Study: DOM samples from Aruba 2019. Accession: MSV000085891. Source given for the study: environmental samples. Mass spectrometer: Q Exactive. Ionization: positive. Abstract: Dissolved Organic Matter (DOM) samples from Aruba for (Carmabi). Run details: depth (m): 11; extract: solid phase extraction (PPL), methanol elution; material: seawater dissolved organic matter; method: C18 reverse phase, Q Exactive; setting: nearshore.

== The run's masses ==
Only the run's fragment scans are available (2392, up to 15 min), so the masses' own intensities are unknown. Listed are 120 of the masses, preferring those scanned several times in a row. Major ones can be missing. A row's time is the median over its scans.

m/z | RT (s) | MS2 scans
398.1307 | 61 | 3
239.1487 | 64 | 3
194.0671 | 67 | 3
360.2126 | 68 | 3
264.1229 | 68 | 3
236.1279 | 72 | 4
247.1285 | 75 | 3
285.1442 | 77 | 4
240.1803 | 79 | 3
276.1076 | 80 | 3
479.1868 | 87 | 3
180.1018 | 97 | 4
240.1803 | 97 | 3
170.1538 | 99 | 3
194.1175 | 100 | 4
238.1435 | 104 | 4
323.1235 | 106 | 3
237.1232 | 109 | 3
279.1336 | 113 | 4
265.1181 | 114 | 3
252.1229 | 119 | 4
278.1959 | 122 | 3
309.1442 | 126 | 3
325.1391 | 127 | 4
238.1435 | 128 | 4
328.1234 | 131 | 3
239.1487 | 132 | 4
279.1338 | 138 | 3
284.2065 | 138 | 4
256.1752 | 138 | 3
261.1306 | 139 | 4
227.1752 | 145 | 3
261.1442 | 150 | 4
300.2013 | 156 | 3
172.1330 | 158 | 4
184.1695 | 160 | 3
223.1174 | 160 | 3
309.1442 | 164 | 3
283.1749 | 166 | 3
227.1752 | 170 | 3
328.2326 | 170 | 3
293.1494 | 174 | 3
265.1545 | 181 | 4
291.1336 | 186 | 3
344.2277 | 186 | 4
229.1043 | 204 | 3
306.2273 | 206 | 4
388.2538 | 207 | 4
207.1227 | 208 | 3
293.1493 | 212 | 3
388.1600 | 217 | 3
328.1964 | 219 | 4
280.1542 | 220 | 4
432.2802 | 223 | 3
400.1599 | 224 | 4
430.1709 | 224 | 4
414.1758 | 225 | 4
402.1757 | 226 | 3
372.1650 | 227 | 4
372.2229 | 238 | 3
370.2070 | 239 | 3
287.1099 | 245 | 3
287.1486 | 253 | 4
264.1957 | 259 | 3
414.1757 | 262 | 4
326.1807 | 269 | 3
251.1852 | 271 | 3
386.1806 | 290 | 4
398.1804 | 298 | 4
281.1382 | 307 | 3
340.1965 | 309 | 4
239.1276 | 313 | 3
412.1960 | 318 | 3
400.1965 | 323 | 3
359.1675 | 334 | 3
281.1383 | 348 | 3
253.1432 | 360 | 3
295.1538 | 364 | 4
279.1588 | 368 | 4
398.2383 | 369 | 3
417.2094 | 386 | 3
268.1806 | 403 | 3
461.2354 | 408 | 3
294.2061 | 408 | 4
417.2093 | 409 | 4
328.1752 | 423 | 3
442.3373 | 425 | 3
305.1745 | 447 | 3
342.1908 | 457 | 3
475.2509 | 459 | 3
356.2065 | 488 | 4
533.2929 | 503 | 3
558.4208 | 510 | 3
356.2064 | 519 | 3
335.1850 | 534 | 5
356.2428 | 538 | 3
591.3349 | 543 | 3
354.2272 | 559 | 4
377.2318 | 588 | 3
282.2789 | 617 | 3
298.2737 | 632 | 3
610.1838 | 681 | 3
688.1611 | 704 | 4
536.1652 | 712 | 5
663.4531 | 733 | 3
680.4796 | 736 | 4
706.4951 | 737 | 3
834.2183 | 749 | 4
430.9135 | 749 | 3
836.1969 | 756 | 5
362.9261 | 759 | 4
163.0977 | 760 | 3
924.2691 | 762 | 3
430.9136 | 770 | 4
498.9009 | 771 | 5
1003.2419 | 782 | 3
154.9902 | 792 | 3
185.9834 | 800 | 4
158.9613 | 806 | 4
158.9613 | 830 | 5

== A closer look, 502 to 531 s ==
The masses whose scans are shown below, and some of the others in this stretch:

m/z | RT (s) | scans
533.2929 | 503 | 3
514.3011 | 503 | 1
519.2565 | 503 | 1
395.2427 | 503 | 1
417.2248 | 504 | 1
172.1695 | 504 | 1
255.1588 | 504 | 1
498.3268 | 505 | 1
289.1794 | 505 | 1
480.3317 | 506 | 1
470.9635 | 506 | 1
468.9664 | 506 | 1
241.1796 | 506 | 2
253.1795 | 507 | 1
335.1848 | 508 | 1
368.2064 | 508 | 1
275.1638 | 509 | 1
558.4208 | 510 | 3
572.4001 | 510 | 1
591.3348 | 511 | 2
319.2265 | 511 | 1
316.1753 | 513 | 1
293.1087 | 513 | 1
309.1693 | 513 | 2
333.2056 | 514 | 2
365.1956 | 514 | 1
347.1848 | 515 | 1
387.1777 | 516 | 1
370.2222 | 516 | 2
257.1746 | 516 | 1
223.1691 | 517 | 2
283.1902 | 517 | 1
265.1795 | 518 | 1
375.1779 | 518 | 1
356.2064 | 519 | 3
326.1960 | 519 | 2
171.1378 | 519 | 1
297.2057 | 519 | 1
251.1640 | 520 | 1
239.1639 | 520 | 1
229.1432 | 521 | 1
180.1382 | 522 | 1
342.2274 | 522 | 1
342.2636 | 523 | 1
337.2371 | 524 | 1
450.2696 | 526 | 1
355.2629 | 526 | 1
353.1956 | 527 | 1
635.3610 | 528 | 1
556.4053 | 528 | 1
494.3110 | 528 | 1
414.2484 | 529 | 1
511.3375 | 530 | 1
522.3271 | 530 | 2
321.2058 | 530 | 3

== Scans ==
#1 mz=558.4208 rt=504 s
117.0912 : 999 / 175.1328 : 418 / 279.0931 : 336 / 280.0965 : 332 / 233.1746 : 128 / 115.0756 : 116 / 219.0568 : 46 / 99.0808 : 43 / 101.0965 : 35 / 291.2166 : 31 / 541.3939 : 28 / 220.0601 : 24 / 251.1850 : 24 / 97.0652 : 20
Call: [M+NH4]+ of C27H56O10; probably PPG (9), CC(O)COC(C)COC(C)COC(C)COC(C)COC(C)COC(C)COC(C)COC(C)CO or a near isomer. Estimated probability 0.70. Class: Organooxygen compounds.
Assigned peaks:
  233.1746: C12H25O4+
  175.1328: C9H19O3+
  117.0912: C6H13O2+
  115.0756: C6H11O2+
  99.0808: C6H11O+
Chance of each structure for C27H56O10 [M+NH4]+:
  PPG (9), CC(O)COC(C)COC(C)COC(C)COC(C)COC(C)COC(C)COC(C)COC(C)CO 40%
  none of these 60%

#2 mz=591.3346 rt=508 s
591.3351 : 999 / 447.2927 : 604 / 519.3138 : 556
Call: Tentative composition C27H52NaO12+. Estimated probability 0.68.
Assigned peaks:
  591.3351: C27H52NaO12+ precursor
  519.3138: C24H48NaO10+
  447.2927: C21H44NaO8+

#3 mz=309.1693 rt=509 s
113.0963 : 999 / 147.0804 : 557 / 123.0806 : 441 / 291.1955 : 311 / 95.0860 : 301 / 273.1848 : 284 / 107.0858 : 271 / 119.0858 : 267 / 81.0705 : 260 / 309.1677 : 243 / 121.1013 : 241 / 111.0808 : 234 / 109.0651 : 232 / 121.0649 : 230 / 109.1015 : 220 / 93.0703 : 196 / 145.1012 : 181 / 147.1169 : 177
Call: Composition C17H25O5+; not identified further. Estimated probability 0.99.
Assigned peaks:
  309.1677: C17H25O5+ precursor
  147.1169: C11H15+
  147.0804: C10H11O+
  145.1012: C11H13+
  123.0806: C8H11O+
  121.1013: C9H13+
  121.0649: C8H9O+
  119.0858: C9H11+
  113.0963: C7H13O+
  111.0808: C7H11O+
  109.1015: C8H13+
  109.0651: C7H9O+
  107.0858: C8H11+
  95.0860: C7H11+
  93.0703: C7H9+
  81.0705: C6H9+

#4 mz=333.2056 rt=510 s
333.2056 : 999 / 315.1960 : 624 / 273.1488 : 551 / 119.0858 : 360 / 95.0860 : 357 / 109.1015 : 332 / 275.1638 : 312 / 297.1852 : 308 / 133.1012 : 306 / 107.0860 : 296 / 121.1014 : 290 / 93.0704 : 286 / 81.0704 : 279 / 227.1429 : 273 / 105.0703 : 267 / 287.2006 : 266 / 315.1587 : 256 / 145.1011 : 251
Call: Likely formula C20H28O4 ([M+H]+, ion C20H29O4+). Estimated probability 0.72.
Assigned peaks:
  333.2056: C20H29O4+ precursor
  315.1960: C20H27O3+
  297.1852: C20H25O2+
  287.2006: C19H27O2+
  275.1638: C17H23O3+
  273.1488: C17H21O3+
  227.1429: C16H19O+
  145.1011: C11H13+
  133.1012: C10H13+
  121.1014: C9H13+
  119.0858: C9H11+
  109.1015: C8H13+
  107.0860: C8H11+
  105.0703: C8H9+
  95.0860: C7H11+
  93.0704: C7H9+
  81.0704: C6H9+

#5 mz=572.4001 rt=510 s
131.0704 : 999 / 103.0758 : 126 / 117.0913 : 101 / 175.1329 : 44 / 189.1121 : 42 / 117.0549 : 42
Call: Likely formula C27H54O11 ([M+NH4]+, ion C27H58NO11+). Estimated probability 0.99. Class: Organooxygen compounds.
Assigned peaks:
  189.1121: C9H17O4+
  175.1329: C9H19O3+
  131.0704: C6H11O3+
  117.0913: C6H13O2+
  117.0549: C5H9O3+
  103.0758: C5H11O2+
Chance of each structure for C27H54O11 [M+NH4]+:
  CC(O)COC(C)COC(C)COC(C)COC(C)COC(C)COC(C)COC(C)COC(C)C(=O)O (in silico) 21%
  CC(O)COC(C)COC(C)COC(C)C(=O)OC(C)COC(C)COC(C)COC(C)COC(C)CO 6%
  CC(O)COC(C)COC(C)COC(C)COC(C)COC(C)COC(C)COC(C)COCCC(=O)O 4%
  none of these 69%

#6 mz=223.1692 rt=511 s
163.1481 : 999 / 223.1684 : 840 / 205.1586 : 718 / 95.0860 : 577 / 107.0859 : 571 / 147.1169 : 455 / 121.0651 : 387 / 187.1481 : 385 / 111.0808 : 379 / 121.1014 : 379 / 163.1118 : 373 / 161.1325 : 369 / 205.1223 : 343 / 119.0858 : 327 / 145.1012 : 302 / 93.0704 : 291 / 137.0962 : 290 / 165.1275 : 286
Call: Composition C14H23O2+; not identified further. Estimated probability 1.00.
Assigned peaks:
  223.1684: C14H23O2+ precursor
  205.1586: C14H21O+
  187.1481: C14H19+
  165.1275: C11H17O+
  163.1481: C12H19+
  163.1118: C11H15O+
  161.1325: C12H17+
  147.1169: C11H15+
  145.1012: C11H13+
  137.0962: C9H13O+
  121.1014: C9H13+
  121.0651: C8H9O+
  119.0858: C9H11+
  111.0808: C7H11O+
  107.0859: C8H11+
  95.0860: C7H11+
  93.0704: C7H9+

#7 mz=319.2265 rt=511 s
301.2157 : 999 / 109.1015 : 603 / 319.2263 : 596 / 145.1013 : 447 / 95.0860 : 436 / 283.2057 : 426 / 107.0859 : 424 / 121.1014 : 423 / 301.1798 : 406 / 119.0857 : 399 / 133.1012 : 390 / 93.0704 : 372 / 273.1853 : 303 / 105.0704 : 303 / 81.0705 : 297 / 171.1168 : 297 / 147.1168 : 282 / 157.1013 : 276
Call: Composition C20H31O3+; not identified further. Estimated probability 1.00.
Assigned peaks:
  319.2263: C20H31O3+ precursor
  301.2157: C20H29O2+
  283.2057: C20H27O+
  273.1853: C18H25O2+
  171.1168: C13H15+
  157.1013: C12H13+
  147.1168: C11H15+
  145.1013: C11H13+
  133.1012: C10H13+
  121.1014: C9H13+
  119.0857: C9H11+
  109.1015: C8H13+
  107.0859: C8H11+
  105.0704: C8H9+
  95.0860: C7H11+
  93.0704: C7H9+
  81.0705: C6H9+

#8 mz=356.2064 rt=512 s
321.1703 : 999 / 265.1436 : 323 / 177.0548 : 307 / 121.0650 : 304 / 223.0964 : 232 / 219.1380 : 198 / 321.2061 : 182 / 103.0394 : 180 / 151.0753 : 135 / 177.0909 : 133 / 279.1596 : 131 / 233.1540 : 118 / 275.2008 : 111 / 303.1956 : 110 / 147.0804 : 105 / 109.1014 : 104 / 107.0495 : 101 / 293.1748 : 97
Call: Likely formula C18H26O6 ([M+NH4]+, ion C18H30NO6+). Estimated probability 0.93.
Assigned peaks:
  321.1703: C18H25O5+
  293.1748: C17H25O4+
  279.1596: C16H23O4+
  265.1436: C15H21O4+
  233.1540: C15H21O2+
  223.0964: C12H15O4+
  219.1380: C14H19O2+
  177.0909: C11H13O2+
  177.0548: C10H9O3+
  151.0753: C9H11O2+
  147.0804: C10H11O+
  121.0650: C8H9O+
  109.1014: C8H13+
  107.0495: C7H7O+
  103.0394: C4H7O3+

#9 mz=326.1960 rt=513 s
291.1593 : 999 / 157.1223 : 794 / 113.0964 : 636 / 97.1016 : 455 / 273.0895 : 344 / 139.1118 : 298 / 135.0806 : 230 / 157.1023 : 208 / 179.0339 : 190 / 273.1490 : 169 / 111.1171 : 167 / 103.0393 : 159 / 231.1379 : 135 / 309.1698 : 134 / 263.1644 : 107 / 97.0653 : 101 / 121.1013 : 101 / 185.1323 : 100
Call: Composition C17H28NO5+; not identified further. Estimated probability 0.99.
Assigned peaks:
  309.1698: C17H25O5+
  291.1593: C17H23O4+
  273.1490: C17H21O3+
  263.1644: C16H23O3+
  231.1379: C15H19O2+
  185.1323: C14H17+
  179.0339: C9H7O4+
  157.1223: C9H17O2+
  157.1023: C12H13+
  139.1118: C9H15O+
  135.0806: C9H11O+
  121.1013: C9H13+
  113.0964: C7H13O+
  111.1171: C8H15+
  103.0393: C4H7O3+
  97.1016: C7H13+
  97.0653: C6H9O+

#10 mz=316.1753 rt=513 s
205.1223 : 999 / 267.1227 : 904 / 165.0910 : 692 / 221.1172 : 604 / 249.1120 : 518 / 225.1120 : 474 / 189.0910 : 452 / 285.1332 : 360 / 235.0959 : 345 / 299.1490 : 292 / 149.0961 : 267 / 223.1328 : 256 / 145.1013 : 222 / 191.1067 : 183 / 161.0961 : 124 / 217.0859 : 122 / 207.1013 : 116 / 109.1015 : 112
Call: Likely formula C15H22O6 ([M+NH4]+, ion C15H26NO6+). Estimated probability 0.99.
Assigned peaks:
  299.1490: C15H23O6+
  285.1332: C14H21O6+
  267.1227: C14H19O5+
  249.1120: C14H17O4+
  235.0959: C13H15O4+
  225.1120: C12H17O4+
  223.1328: C13H19O3+
  221.1172: C13H17O3+
  217.0859: C13H13O3+
  207.1013: C12H15O3+
  205.1223: C13H17O2+
  191.1067: C12H15O2+
  189.0910: C12H13O2+
  165.0910: C10H13O2+
  161.0961: C11H13O+
  149.0961: C10H13O+
  145.1013: C11H13+
  109.1015: C8H13+

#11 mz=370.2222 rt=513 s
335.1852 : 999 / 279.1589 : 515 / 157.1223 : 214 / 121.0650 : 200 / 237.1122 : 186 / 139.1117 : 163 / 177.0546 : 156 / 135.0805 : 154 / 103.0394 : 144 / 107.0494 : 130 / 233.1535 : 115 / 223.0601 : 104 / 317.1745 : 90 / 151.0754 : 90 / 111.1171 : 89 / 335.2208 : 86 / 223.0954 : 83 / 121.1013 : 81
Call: Likely formula C19H28O6 ([M+NH4]+, ion C19H32NO6+). Estimated probability 0.92.
Assigned peaks:
  335.1852: C19H27O5+
  317.1745: C19H25O4+
  279.1589: C16H23O4+
  237.1122: C13H17O4+
  233.1535: C15H21O2+
  177.0546: C10H9O3+
  157.1223: C9H17O2+
  151.0754: C9H11O2+
  139.1117: C9H15O+
  135.0805: C9H11O+
  121.1013: C9H13+
  121.0650: C8H9O+
  111.1171: C8H15+
  107.0494: C7H7O+
  103.0394: C4H7O3+

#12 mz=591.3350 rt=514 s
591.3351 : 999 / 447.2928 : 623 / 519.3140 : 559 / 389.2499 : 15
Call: Tentative composition C27H52NaO12+. Estimated probability 0.68.
Assigned peaks:
  591.3351: C27H52NaO12+ precursor
  519.3140: C24H48NaO10+
  447.2928: C21H44NaO8+

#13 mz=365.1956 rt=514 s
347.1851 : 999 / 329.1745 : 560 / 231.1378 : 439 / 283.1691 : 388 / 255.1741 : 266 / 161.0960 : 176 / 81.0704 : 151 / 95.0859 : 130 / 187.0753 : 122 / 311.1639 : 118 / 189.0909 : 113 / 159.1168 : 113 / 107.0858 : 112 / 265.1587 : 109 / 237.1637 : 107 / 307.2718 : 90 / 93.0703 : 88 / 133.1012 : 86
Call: Likely formula C20H28O6 ([M+H]+, ion C20H29O6+). Estimated probability 0.93.
Assigned peaks:
  347.1851: C20H27O5+
  329.1745: C20H25O4+
  311.1639: C20H23O3+
  283.1691: C19H23O2+
  265.1587: C19H21O+
  255.1741: C18H23O+
  237.1637: C18H21+
  231.1378: C15H19O2+
  189.0909: C12H13O2+
  187.0753: C12H11O2+
  161.0960: C11H13O+
  159.1168: C12H15+
  133.1012: C10H13+
  107.0858: C8H11+
  95.0859: C7H11+
  93.0703: C7H9+
  81.0704: C6H9+

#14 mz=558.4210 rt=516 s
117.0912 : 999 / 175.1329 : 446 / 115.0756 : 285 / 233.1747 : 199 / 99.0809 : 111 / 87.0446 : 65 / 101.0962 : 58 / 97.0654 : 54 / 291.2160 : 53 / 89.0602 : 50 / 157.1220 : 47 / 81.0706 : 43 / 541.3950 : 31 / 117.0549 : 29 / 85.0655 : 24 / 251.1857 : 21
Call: [M+NH4]+ of C27H56O10; best candidate, uncertain: PPG (9), CC(O)COC(C)COC(C)COC(C)COC(C)COC(C)COC(C)COC(C)COC(C)CO. Estimated probability 0.66. Class: Organooxygen compounds.
Assigned peaks:
  291.2160: C15H31O5+
  233.1747: C12H25O4+
  175.1329: C9H19O3+
  157.1220: C9H17O2+
  117.0912: C6H13O2+
  115.0756: C6H11O2+
  101.0962: C6H13O+
  99.0809: C6H11O+
  97.0654: C6H9O+
  89.0602: C4H9O2+
  87.0446: C4H7O2+
  81.0706: C6H9+
Chance of each structure for C27H56O10 [M+NH4]+:
  PPG (9), CC(O)COC(C)COC(C)COC(C)COC(C)COC(C)COC(C)COC(C)COC(C)CO 66%
  none of these 34%

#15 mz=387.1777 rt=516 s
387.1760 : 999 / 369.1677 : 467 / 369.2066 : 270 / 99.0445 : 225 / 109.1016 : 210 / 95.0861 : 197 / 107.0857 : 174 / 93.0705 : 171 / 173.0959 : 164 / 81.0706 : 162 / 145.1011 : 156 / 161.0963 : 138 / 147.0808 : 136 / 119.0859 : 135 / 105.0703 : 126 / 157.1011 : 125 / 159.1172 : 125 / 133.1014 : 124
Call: Appears at about the same time as scan 13, and the two masses fit one molecule, C20H28O6, as [M+H]+ there and [M+Na]+ here. Going by this scan only: Mass differences fit H2O to 369.1677. Fragments with one fitting formula: 173.0959 C12H13O+, 159.1172 C12H15+, 157.1011 C12H13+, 145.1011 C11H13+, 133.1014 C10H13+, 119.0859 C9H11+, 109.1016 C8H13+, 107.0857 C8H11+, 105.0703 C8H9+, 99.0445 C5H7O2+, 95.0861 C7H11+, 93.0705 C7H9+.

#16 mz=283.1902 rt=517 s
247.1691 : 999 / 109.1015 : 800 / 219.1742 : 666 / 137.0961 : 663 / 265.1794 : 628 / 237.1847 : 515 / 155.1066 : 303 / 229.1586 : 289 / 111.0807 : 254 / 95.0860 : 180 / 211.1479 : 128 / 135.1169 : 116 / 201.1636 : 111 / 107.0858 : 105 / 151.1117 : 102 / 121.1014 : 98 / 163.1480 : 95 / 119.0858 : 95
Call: Composition C16H27O4+; not identified further. Estimated probability 0.99.
Assigned peaks:
  265.1794: C16H25O3+
  247.1691: C16H23O2+
  237.1847: C15H25O2+
  229.1586: C16H21O+
  219.1742: C15H23O+
  211.1479: C16H19+
  201.1636: C15H21+
  163.1480: C12H19+
  155.1066: C9H15O2+
  151.1117: C10H15O+
  137.0961: C9H13O+
  135.1169: C10H15+
  121.1014: C9H13+
  119.0858: C9H11+
  111.0807: C7H11O+
  109.1015: C8H13+
  107.0858: C8H11+
  95.0860: C7H11+

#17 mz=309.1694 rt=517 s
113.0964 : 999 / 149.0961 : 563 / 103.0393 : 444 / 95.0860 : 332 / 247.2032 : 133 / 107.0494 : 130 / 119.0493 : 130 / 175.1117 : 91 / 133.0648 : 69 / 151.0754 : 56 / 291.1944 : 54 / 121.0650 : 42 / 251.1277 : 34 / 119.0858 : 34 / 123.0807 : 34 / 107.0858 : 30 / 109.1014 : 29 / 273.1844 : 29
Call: Tentative composition C17H25O5+. Estimated probability 0.85.
Assigned peaks:
  175.1117: C12H15O+
  151.0754: C9H11O2+
  149.0961: C10H13O+
  133.0648: C9H9O+
  121.0650: C8H9O+
  119.0493: C8H7O+
  113.0964: C7H13O+
  107.0494: C7H7O+
  103.0393: C4H7O3+
  95.0860: C7H11+

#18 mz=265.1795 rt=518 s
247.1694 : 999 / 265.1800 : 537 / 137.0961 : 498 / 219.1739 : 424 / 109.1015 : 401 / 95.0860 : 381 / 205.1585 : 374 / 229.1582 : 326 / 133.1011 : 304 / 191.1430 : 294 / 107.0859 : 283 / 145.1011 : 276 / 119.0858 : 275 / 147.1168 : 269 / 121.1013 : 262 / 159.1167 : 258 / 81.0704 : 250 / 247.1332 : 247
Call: Composition C16H25O3+; not identified further. Estimated probability 1.00.
Assigned peaks:
  265.1800: C16H25O3+ precursor
  247.1694: C16H23O2+
  229.1582: C16H21O+
  219.1739: C15H23O+
  205.1585: C14H21O+
  191.1430: C13H19O+
  159.1167: C12H15+
  147.1168: C11H15+
  145.1011: C11H13+
  137.0961: C9H13O+
  133.1011: C10H13+
  121.1013: C9H13+
  119.0858: C9H11+
  109.1015: C8H13+
  107.0859: C8H11+
  95.0860: C7H11+
  81.0704: C6H9+

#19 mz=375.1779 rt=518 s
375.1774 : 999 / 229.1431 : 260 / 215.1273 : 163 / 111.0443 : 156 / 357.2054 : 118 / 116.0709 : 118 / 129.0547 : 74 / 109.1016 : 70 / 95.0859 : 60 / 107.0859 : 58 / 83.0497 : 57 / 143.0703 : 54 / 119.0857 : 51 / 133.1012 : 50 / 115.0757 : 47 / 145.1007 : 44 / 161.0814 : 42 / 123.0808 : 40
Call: Tentative composition C19H28NaO6+. This ion alone may not settle the call. Estimated probability 0.66.
Assigned peaks:
  375.1774: C19H28NaO6+ precursor
  229.1431: C12H21O4+
  215.1273: C11H19O4+
  161.0814: C7H13O4+
  145.1007: C11H13+
  143.0703: C7H11O3+
  133.1012: C10H13+
  129.0547: C6H9O3+
  123.0808: C8H11O+
  119.0857: C9H11+
  115.0757: C6H11O2+
  111.0443: C6H7O2+
  109.1016: C8H13+
  107.0859: C8H11+
  95.0859: C7H11+
  83.0497: C5H7O+

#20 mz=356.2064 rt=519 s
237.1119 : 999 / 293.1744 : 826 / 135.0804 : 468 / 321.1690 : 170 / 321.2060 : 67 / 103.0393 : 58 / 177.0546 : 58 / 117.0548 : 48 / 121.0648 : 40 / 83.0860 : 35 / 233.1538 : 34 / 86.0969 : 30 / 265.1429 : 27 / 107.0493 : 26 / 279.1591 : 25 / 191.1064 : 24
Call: Likely formula C18H26O6 ([M+NH4]+, ion C18H30NO6+). Estimated probability 0.92.
Assigned peaks:
  293.1744: C17H25O4+
  237.1119: C13H17O4+
  177.0546: C10H9O3+
  135.0804: C9H11O+
  121.0648: C8H9O+
  117.0548: C5H9O3+
  103.0393: C4H7O3+

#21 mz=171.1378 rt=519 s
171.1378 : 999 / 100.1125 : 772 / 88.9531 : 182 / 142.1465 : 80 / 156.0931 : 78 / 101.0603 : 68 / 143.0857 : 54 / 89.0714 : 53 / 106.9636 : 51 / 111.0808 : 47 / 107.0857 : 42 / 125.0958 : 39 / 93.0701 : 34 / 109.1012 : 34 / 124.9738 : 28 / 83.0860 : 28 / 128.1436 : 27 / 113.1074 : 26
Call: Likely formula C10H18O2 ([M+H]+, ion C10H19O2+).

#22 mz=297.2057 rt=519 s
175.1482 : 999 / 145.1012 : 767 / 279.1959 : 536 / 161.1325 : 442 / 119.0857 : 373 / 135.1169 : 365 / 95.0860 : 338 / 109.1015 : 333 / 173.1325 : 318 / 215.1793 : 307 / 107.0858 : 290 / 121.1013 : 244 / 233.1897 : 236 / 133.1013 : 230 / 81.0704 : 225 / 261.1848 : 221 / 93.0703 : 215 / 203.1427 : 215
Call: Composition C17H29O4+; not identified further. Estimated probability 0.97.
Assigned peaks:
  279.1959: C17H27O3+
  261.1848: C17H25O2+
  233.1897: C16H25O+
  215.1793: C16H23+
  203.1427: C14H19O+
  175.1482: C13H19+
  161.1325: C12H17+
  145.1012: C11H13+
  135.1169: C10H15+
  133.1013: C10H13+
  121.1013: C9H13+
  119.0857: C9H11+
  109.1015: C8H13+
  107.0858: C8H11+
  95.0860: C7H11+
  93.0703: C7H9+
  81.0704: C6H9+

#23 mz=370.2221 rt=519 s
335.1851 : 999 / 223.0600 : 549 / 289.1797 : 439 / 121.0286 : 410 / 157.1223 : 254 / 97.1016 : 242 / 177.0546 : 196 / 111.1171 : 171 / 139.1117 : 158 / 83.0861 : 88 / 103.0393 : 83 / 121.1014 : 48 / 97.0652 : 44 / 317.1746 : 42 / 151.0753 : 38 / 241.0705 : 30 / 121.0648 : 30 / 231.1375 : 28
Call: Likely formula C19H28O6 ([M+NH4]+, ion C19H32NO6+). Estimated probability 0.96.
Assigned peaks:
  335.1851: C19H27O5+
  317.1746: C19H25O4+
  289.1797: C18H25O3+
  177.0546: C10H9O3+
  157.1223: C9H17O2+
  139.1117: C9H15O+
  121.1014: C9H13+
  121.0286: C7H5O2+
  111.1171: C8H15+
  103.0393: C4H7O3+
  97.1016: C7H13+
  97.0652: C6H9O+
  83.0861: C6H11+

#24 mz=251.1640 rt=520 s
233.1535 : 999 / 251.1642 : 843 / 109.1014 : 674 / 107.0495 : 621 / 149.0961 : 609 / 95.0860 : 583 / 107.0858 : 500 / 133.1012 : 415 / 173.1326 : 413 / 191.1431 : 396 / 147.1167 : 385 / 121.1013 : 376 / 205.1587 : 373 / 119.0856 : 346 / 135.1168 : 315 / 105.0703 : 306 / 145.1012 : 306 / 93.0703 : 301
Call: Likely formula C15H22O3 ([M+H]+, ion C15H23O3+). Estimated probability 0.91. Class: Prenol lipids.
Assigned peaks:
  251.1642: C15H23O3+ precursor
  233.1535: C15H21O2+
  205.1587: C14H21O+
  191.1431: C13H19O+
  173.1326: C13H17+
  149.0961: C10H13O+
  147.1167: C11H15+
  145.1012: C11H13+
  135.1168: C10H15+
  133.1012: C10H13+
  121.1013: C9H13+
  119.0856: C9H11+
  109.1014: C8H13+
  107.0858: C8H11+
  107.0495: C7H7O+
  105.0703: C8H9+
  95.0860: C7H11+
  93.0703: C7H9+

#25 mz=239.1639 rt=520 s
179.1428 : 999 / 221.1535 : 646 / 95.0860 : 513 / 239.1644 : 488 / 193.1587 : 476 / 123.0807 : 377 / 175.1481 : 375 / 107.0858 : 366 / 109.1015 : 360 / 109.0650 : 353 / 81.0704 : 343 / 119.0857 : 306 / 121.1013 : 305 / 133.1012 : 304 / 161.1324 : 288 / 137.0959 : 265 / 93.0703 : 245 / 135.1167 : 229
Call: Composition C14H23O3+; not identified further. Estimated probability 1.00.
Assigned peaks:
  239.1644: C14H23O3+ precursor
  221.1535: C14H21O2+
  193.1587: C13H21O+
  179.1428: C12H19O+
  175.1481: C13H19+
  161.1324: C12H17+
  137.0959: C9H13O+
  135.1167: C10H15+
  133.1012: C10H13+
  123.0807: C8H11O+
  121.1013: C9H13+
  119.0857: C9H11+
  109.1015: C8H13+
  109.0650: C7H9O+
  107.0858: C8H11+
  95.0860: C7H11+
  93.0703: C7H9+
  81.0704: C6H9+

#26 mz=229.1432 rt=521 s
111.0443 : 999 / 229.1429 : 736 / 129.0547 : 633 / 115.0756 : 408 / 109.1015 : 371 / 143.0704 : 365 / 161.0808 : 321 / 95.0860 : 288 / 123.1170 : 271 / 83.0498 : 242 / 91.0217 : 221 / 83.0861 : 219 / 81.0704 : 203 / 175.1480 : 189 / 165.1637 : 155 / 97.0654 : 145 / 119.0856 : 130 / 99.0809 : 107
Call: Composition C12H21O4+; not identified further. Estimated probability 0.99.
Assigned peaks:
  229.1429: C12H21O4+ precursor
  161.0808: C7H13O4+
  143.0704: C7H11O3+
  129.0547: C6H9O3+
  123.1170: C9H15+
  119.0856: C9H11+
  115.0756: C6H11O2+
  111.0443: C6H7O2+
  109.1015: C8H13+
  99.0809: C6H11O+
  97.0654: C6H9O+
  95.0860: C7H11+
  83.0861: C6H11+
  83.0498: C5H7O+
  81.0704: C6H9+

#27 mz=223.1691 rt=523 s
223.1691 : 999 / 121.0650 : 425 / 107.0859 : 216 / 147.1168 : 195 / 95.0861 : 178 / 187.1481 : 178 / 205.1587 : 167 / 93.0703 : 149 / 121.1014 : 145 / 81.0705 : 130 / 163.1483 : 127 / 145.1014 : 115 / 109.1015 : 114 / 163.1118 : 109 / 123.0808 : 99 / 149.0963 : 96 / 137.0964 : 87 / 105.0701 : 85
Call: Likely formula C14H22O2 ([M+H]+, ion C14H23O2+). Estimated probability 0.74.
Assigned peaks:
  223.1691: C14H23O2+ precursor
  205.1587: C14H21O+
  187.1481: C14H19+
  163.1483: C12H19+
  163.1118: C11H15O+
  149.0963: C10H13O+
  147.1168: C11H15+
  145.1014: C11H13+
  137.0964: C9H13O+
  123.0808: C8H11O+
  121.1014: C9H13+
  121.0650: C8H9O+
  109.1015: C8H13+
  107.0859: C8H11+
  105.0701: C8H9+
  95.0861: C7H11+
  93.0703: C7H9+
  81.0705: C6H9+

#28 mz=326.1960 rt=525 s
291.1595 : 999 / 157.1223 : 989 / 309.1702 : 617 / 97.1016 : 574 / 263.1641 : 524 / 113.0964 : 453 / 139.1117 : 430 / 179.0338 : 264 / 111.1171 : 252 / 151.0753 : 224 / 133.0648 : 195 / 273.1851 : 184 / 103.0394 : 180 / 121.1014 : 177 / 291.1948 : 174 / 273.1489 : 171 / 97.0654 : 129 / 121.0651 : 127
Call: Likely formula C17H24O5 ([M+NH4]+, ion C17H28NO5+). Estimated probability 0.93.
Assigned peaks:
  309.1702: C17H25O5+
  291.1595: C17H23O4+
  273.1489: C17H21O3+
  263.1641: C16H23O3+
  179.0338: C9H7O4+
  157.1223: C9H17O2+
  151.0753: C9H11O2+
  139.1117: C9H15O+
  133.0648: C9H9O+
  121.1014: C9H13+
  121.0651: C8H9O+
  113.0964: C7H13O+
  111.1171: C8H15+
  103.0394: C4H7O3+
  97.1016: C7H13+
  97.0654: C6H9O+

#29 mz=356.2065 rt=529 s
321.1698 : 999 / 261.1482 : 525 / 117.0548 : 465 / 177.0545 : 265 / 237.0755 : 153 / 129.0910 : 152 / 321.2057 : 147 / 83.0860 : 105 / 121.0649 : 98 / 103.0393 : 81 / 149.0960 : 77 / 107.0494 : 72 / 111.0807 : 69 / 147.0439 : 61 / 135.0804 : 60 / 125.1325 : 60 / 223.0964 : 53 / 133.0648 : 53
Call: Likely formula C18H26O6 ([M+NH4]+, ion C18H30NO6+). Estimated probability 0.97.
Assigned peaks:
  321.1698: C18H25O5+
  261.1482: C16H21O3+
  223.0964: C12H15O4+
  177.0545: C10H9O3+
  149.0960: C10H13O+
  147.0439: C9H7O2+
  135.0804: C9H11O+
  133.0648: C9H9O+
  129.0910: C7H13O2+
  125.1325: C9H17+
  121.0649: C8H9O+
  117.0548: C5H9O3+
  111.0807: C7H11O+
  107.0494: C7H7O+
  103.0393: C4H7O3+
  83.0860: C6H11+

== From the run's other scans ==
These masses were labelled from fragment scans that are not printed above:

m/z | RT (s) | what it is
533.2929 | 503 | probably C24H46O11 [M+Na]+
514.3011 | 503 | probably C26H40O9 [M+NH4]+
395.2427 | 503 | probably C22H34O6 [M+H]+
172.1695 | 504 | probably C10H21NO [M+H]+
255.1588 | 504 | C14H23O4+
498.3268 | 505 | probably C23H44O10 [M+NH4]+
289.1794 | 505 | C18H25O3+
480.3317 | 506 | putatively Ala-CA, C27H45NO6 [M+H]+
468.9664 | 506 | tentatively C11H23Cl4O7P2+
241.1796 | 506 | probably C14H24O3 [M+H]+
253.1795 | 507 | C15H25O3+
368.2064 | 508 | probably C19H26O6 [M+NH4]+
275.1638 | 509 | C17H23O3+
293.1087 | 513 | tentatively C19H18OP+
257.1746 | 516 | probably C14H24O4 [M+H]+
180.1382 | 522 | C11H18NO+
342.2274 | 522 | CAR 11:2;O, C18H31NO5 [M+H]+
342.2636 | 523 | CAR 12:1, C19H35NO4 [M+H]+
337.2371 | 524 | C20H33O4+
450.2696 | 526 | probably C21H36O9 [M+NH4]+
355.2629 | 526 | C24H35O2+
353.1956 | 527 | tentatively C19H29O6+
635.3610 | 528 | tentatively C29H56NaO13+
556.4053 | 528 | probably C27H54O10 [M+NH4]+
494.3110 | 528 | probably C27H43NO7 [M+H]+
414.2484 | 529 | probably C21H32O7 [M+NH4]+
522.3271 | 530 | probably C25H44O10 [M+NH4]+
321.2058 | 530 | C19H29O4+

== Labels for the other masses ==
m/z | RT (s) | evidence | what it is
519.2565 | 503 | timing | probably [M+K]+ of the molecule that gives 498.3268 (C23H44O10)
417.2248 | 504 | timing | probably [M+Na]+ of the molecule that gives 395.2427 (C22H34O6)
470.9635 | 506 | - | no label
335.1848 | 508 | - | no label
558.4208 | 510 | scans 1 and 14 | likely PPG (9) or an isomer, C27H56O10 [M+NH4]+, usually a lab contaminant
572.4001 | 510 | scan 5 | probably C27H54O11 [M+NH4]+
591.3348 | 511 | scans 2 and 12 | tentatively C27H52NaO12+
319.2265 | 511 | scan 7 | C20H31O3+
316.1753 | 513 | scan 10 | probably C15H22O6 [M+NH4]+
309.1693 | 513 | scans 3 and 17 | C17H25O5+
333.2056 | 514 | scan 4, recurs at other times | probably C20H28O4 [M+H]+ (perhaps background, or a peak's tail)
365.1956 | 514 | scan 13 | probably C20H28O6 [M+H]+
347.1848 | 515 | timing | probably [M+H-H2O]+ of the molecule that gives 365.1956 (C20H28O6)
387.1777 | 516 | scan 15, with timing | probably [M+Na]+ of the molecule that gives 365.1956 (C20H28O6)
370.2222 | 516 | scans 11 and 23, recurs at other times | probably C19H28O6 [M+NH4]+ (perhaps background, or a peak's tail)
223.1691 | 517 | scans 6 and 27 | probably C14H22O2 [M+H]+
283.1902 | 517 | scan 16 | C16H27O4+
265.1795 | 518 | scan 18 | C16H25O3+
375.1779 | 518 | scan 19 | tentatively C19H28NaO6+
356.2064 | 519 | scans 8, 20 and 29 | probably C18H26O6 [M+NH4]+
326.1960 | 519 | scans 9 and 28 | probably C17H24O5 [M+NH4]+
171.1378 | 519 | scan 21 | probably C10H18O2 [M+H]+
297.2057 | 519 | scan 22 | C17H29O4+
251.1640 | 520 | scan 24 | probably C15H22O3 [M+H]+
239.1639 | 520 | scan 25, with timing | probably [M+H-H2O]+ of the molecule that gives 257.1746 (C14H24O4)
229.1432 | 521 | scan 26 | C12H21O4+
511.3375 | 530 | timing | probably [M+NH4]+ of the molecule that gives 494.3110 (C27H43NO7)

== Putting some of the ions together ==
- At 503 s, 2 masses probably come from one molecule, C22H34O6: 395.2427 [M+H]+ and 417.2248 [M+Na]+.
- At 505 s, 2 masses probably come from one molecule, C23H44O10: 498.3268 [M+NH4]+ and 519.2565 [M+K]+.
- At 514 s, 3 masses probably come from one molecule, C20H28O6: 365.1956 [M+H]+, 387.1777 [M+Na]+ and 347.1848 [M+H-H2O]+.
- At 516 s, 2 masses probably come from one molecule, C14H24O4: 257.1746 [M+H]+ and 239.1639 [M+H-H2O]+.
- At 528 s, 2 masses probably come from one molecule, C27H43NO7: 494.3110 [M+H]+ and 511.3375 [M+NH4]+.